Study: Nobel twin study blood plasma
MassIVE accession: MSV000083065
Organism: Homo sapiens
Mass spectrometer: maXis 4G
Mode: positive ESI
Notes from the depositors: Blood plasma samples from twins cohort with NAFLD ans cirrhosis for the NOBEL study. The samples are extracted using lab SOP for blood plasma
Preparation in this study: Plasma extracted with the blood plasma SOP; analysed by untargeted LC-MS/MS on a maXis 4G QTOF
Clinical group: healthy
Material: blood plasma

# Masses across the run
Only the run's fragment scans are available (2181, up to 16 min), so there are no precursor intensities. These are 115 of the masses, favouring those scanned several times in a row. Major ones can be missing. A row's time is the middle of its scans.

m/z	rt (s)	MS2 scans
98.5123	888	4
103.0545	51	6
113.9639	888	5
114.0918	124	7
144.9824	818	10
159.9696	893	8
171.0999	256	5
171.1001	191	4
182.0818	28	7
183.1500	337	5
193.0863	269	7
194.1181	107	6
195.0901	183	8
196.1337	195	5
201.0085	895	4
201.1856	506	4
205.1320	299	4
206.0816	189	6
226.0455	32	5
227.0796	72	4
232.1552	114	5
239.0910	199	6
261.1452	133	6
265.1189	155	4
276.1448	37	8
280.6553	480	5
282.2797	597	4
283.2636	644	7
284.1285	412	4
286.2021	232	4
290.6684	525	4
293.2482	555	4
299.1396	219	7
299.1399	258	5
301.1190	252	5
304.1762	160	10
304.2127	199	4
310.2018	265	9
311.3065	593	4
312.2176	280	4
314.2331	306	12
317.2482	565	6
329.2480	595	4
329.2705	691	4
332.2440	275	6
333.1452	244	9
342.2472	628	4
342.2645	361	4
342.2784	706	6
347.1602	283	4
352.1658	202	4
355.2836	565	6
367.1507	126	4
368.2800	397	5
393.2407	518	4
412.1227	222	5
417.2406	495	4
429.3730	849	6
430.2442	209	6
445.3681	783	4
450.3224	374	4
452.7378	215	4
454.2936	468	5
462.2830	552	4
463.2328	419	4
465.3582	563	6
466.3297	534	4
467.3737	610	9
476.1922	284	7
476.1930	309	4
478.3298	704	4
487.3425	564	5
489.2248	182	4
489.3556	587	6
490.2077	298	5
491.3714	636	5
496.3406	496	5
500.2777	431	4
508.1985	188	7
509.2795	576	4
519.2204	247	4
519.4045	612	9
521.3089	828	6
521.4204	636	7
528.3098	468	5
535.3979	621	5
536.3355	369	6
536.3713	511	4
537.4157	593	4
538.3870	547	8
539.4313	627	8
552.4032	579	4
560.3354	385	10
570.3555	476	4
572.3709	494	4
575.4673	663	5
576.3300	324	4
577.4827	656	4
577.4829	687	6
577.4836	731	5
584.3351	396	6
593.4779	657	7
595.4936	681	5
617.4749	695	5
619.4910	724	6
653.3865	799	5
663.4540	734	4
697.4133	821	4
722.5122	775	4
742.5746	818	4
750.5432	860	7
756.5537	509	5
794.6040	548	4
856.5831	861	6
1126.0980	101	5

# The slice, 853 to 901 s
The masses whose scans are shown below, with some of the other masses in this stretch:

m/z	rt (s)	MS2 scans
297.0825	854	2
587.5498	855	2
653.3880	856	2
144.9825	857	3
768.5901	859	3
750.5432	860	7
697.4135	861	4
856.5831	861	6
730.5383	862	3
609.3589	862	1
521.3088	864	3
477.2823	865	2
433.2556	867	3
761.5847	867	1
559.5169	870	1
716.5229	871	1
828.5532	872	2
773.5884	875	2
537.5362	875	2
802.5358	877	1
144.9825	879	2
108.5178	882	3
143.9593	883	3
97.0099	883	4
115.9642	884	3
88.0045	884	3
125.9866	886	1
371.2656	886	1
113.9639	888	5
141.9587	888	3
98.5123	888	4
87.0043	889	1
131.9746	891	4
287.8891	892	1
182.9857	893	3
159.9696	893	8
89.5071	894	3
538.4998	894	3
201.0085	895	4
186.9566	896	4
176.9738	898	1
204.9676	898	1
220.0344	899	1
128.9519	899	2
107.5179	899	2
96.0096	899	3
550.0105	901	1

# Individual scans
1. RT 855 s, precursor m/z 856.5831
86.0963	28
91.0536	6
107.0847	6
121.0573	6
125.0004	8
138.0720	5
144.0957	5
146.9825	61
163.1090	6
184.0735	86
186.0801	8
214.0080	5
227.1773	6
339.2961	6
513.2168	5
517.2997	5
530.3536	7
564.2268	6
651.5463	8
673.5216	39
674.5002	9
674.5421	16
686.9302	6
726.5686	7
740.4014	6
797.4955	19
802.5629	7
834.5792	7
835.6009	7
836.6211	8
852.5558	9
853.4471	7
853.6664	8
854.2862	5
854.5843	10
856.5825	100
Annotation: Ion formula probably C48H84NNaO8P+. Likely class: Glycerophospholipids.
Assigned peaks: 86.0963: C5H12N+ | 91.0536: C7H7+ | 146.9825: C2H5NaO4P+ | 163.1090: C9H16NaO+ | 673.5216: C45H69O4+ | 856.5825: C48H84NNaO8P+ (precursor)

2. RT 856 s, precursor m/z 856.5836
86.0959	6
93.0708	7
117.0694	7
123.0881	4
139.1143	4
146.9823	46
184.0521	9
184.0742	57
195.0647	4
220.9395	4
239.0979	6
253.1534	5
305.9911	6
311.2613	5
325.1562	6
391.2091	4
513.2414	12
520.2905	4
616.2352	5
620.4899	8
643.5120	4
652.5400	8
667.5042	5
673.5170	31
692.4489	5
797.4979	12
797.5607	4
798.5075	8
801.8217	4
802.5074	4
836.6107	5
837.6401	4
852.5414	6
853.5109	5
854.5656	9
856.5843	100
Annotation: Likely formula C50H82NO8P ([M+H]+, ion C50H83NO8P+). Likely class: Glycerophospholipids. A better scan would help confirm this.
Assigned peaks: 86.0959: C5H12N+ | 93.0708: C7H9+ | 117.0694: C9H9+ | 184.0742: C5H15NO4P+ | 195.0647: C10H11O4+ | 325.1562: C17H26O4P+ | 513.2414: C29H38O6P+ | 643.5120: C44H67O3+ | 673.5170: C38H74O7P+ (C12H9NO lost) | 798.5075: C46H73NO8P+ (C4H10 lost) | 856.5843: C50H83NO8P+ (precursor)

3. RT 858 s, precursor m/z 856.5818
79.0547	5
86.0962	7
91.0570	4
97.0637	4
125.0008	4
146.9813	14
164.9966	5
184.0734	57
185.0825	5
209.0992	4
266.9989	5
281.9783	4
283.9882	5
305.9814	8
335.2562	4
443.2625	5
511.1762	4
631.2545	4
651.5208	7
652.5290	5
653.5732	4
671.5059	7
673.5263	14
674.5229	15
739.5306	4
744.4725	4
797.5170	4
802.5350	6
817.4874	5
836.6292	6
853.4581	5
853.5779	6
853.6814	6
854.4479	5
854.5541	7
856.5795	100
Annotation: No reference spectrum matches. Formula: undetermined. Small ions: 86.0962 C5H12N+, 79.0547 C6H7+.

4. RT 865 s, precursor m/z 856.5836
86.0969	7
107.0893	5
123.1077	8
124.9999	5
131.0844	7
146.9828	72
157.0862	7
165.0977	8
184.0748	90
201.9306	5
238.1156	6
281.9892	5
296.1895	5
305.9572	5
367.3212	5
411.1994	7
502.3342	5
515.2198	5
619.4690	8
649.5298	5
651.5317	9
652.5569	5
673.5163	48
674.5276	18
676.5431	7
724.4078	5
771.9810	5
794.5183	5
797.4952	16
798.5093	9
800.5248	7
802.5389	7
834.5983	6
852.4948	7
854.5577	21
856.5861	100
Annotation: Ion formula probably C50H83NO8P+.

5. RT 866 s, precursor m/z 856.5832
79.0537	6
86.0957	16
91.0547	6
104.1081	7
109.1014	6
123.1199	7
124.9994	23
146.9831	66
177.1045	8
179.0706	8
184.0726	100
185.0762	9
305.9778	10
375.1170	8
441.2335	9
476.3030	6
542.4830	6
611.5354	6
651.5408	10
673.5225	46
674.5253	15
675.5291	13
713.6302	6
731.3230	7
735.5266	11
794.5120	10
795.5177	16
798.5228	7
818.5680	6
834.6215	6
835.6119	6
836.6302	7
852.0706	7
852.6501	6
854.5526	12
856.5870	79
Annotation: Tentatively the lipid PC 42:9 (C50H82NO8P, [M+H]+). A better scan would help confirm this.
Assigned peaks: 79.0537: C6H7+ | 86.0957: C5H12N+ | 91.0547: C7H7+ | 104.1081: C5H14NO+ | 109.1014: C8H13+ | 124.9994: C2H6O4P+ | 179.0706: C10H11O3+ | 651.5408: C46H69NO+• | 673.5225: C45H69O4+ (C5H14NO4P lost) | 735.5266: C49H69NO4+• | 794.5120: C47H73NO7P+ | 818.5680: C47H81NO8P+ (C3H2 lost) | 856.5870: C50H83NO8P+ (precursor)

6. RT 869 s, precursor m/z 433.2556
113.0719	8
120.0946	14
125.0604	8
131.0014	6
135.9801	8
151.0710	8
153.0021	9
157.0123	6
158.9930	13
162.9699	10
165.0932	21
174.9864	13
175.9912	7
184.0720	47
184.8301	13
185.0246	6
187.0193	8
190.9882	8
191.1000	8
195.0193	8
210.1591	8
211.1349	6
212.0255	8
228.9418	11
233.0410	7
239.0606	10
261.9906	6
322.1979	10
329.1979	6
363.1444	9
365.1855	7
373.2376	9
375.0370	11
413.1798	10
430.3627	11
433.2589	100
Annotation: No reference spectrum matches. Formula: undetermined. Small ions: 125.0604 C7H9O2+, 113.0719 C5H9N2O+.

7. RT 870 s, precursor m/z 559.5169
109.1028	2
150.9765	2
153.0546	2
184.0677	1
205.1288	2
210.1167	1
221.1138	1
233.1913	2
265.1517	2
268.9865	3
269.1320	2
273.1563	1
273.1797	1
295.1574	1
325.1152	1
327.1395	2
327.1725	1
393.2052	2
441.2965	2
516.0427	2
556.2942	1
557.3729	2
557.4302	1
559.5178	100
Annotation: Ion formula probably C34H68N2NaO2+. This ion alone may not settle the call.

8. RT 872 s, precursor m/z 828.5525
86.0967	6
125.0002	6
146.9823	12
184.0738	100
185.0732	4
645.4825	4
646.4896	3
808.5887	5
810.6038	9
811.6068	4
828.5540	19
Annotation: Likely the lipid PC 40:9 (C48H78NO8P, [M+H]+).
Assigned peaks: 86.0967: C5H12N+ | 125.0002: C2H6O4P+ | 184.0738: C5H15NO4P+ | 828.5540: C48H79NO8P+ (precursor)

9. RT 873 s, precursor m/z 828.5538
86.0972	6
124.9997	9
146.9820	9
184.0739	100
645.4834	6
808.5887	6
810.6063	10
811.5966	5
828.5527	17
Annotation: Likely the lipid PC 40:9 (C48H78NO8P, [M+H]+).
Assigned peaks: 86.0972: C5H12N+ | 124.9997: C2H6O4P+ | 184.0739: C5H15NO4P+ | 828.5527: C48H79NO8P+ (precursor)

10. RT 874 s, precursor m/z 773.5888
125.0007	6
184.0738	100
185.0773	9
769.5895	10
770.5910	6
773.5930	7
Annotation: Ion formula probably C43H83NO8P+.

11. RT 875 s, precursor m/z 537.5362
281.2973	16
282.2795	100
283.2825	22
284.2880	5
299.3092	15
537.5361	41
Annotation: Likely formula C34H68N2O2 ([M+H]+, ion C34H69N2O2+). A better scan would help confirm this.
Ranked candidates for C34H68N2O2 [M+H]+: N-[2-(hexadecanoylamino)ethyl]hexadecanamide, CCCCCCCCCCCCCCCC(=O)NCCNC(=O)CCCCCCCCCCCCCCC 23% | 2-hexyl-N-[2-(2-hexyldecanoylamino)ethyl]decanamide, CCCCCCCCC(CCCCCC)C(=O)NCCNC(=O)C(CCCCCC)CCCCCCCC 4% | other 73%
Assigned peaks: 282.2795: C18H36NO+ | 537.5361: C34H69N2O2+ (precursor)

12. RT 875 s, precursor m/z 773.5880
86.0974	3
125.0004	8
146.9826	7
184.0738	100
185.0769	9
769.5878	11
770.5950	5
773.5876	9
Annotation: Ion formula probably C43H83NO8P+.

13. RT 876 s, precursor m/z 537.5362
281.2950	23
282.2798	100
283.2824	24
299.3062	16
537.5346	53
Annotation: [M+H]+ of C34H68N2O2; a weak lead is N-[2-(hexadecanoylamino)ethyl]hexadecanamide, CCCCCCCCCCCCCCCC(=O)NCCNC(=O)CCCCCCCCCCCCCCC or something close to it. Likely class: Fatty Acyls.
Assigned peaks: 281.2950: C18H37N2+ | 282.2798: C18H36NO+ | 299.3062: C18H39N2O+ | 537.5346: C34H69N2O2+ (precursor)

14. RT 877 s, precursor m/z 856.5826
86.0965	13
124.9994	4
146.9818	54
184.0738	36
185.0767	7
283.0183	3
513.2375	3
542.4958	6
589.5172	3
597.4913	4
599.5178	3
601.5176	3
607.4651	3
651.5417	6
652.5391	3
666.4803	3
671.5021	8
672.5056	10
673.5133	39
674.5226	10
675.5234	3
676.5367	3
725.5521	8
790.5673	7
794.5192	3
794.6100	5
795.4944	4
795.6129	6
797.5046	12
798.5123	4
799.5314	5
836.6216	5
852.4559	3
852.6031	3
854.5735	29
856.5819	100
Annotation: Likely the lipid PC 40:6 (C48H84NO8P, [M+Na]+). A better scan would help confirm this.
Assigned peaks: 86.0965: C5H12N+ | 146.9818: C2H5NaO4P+ | 513.2375: C27H39NaO6P+ | 542.4958: C36H64NO2+ | 589.5172: C36H70NaO4+ | 597.4913: C39H65O4+ | 601.5176: C37H70NaO4+ | 652.5391: C37H76NNaO4P+ | 856.5819: C48H84NNaO8P+ (precursor)

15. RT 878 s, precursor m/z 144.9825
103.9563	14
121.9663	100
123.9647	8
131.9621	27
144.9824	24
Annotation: Ion formula probably C5H2N2NaS+. This spectrum alone may not be enough to confirm it. Some main peaks are unassigned, so the spectrum may be mixed.

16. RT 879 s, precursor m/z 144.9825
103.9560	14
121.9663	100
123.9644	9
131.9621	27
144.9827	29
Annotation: Ion formula probably C5H2N2NaS+. This spectrum alone may not be enough to confirm it. Some main peaks are unassigned, so the spectrum may be mixed.

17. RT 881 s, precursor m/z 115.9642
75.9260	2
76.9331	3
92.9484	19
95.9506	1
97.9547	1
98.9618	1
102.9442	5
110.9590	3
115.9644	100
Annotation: Likely inorganic or metal-containing ion.

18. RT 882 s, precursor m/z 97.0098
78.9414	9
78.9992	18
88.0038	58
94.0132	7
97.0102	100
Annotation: Ion formula C2H3F2O2+; adduct and structure open. A better scan would help confirm this.

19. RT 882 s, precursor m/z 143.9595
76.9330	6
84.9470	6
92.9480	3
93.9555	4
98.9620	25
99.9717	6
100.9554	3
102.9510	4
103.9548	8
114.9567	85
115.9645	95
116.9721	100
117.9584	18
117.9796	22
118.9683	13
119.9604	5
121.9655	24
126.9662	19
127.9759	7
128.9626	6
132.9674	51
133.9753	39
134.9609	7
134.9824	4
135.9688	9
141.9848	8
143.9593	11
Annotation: Likely inorganic or metal-containing ion.

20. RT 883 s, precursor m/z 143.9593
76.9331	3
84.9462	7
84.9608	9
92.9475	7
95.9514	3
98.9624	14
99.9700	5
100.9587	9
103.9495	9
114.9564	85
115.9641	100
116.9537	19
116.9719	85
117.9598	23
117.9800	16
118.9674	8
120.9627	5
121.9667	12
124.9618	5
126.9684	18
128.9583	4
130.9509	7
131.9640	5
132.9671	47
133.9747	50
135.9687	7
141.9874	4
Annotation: Likely inorganic or metal-containing ion.

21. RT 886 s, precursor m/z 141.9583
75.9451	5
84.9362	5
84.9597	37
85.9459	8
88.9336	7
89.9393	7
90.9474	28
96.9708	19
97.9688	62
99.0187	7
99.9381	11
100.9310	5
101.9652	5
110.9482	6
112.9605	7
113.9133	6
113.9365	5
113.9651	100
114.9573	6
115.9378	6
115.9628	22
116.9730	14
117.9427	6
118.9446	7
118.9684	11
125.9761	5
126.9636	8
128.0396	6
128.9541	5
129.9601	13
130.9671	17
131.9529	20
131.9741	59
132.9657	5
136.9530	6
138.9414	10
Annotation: Likely inorganic or metal-containing ion.

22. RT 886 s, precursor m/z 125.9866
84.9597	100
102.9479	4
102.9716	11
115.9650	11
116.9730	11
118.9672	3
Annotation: Likely inorganic or metal-containing ion.

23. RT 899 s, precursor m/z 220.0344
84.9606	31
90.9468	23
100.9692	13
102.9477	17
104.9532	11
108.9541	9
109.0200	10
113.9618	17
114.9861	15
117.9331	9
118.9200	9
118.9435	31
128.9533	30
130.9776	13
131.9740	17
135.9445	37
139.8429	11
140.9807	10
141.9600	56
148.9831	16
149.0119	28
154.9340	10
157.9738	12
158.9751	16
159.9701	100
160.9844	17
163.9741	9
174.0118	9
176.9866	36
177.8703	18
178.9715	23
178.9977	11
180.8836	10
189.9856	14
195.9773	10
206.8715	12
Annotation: Likely inorganic or metal-containing ion.

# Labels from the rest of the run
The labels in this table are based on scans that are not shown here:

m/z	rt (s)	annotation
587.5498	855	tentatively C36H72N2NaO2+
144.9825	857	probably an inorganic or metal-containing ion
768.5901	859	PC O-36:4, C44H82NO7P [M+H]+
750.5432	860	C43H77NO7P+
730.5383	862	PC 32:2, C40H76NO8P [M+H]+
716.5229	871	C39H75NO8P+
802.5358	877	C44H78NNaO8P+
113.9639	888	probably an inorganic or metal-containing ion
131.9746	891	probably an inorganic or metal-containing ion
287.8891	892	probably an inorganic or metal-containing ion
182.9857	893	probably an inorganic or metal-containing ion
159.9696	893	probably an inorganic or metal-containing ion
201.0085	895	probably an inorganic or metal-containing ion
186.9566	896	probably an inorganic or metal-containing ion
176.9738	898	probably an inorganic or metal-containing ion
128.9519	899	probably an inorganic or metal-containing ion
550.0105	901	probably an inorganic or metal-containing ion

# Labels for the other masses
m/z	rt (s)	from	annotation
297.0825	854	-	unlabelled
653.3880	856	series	likely a PEG-type polymer or detergent, in a series with steps of C2H4O
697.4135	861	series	likely a PEG-type polymer or detergent, in a series with steps of C2H4O
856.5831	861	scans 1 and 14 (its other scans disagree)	likely PC 40:6, C48H84NO8P [M+Na]+
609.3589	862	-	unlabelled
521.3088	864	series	likely a PEG-type polymer or detergent, in a series with steps of C2H4O
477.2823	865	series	likely a PEG-type polymer or detergent, in a series with steps of C2H4O
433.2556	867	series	likely a PEG-type polymer or detergent, in a series with steps of C2H4O
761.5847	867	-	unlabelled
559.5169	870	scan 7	tentatively C34H68N2NaO2+
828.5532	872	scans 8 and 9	likely PC 40:9, C48H78NO8P [M+H]+
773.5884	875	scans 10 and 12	perhaps an isotope peak of C43H83NO8P+
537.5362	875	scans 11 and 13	tentatively N-[2-(hexadecanoylamino)ethyl]hexadecanamide or an isomer, C34H68N2O2 [M+H]+, usually a lab contaminant
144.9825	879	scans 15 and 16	tentatively C5H2N2NaS+ (the spectrum may be mixed)
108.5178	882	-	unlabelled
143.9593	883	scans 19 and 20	probably an inorganic or metal-containing ion
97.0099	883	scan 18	probably C2H3F2O2+
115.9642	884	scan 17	probably an inorganic or metal-containing ion
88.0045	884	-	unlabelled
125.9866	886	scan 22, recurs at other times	probably an inorganic or metal-containing ion (perhaps background, or a peak's tail)
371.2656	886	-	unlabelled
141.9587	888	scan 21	probably an inorganic or metal-containing ion
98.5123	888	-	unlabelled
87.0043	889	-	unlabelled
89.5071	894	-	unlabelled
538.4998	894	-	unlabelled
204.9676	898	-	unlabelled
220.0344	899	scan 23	probably an inorganic or metal-containing ion
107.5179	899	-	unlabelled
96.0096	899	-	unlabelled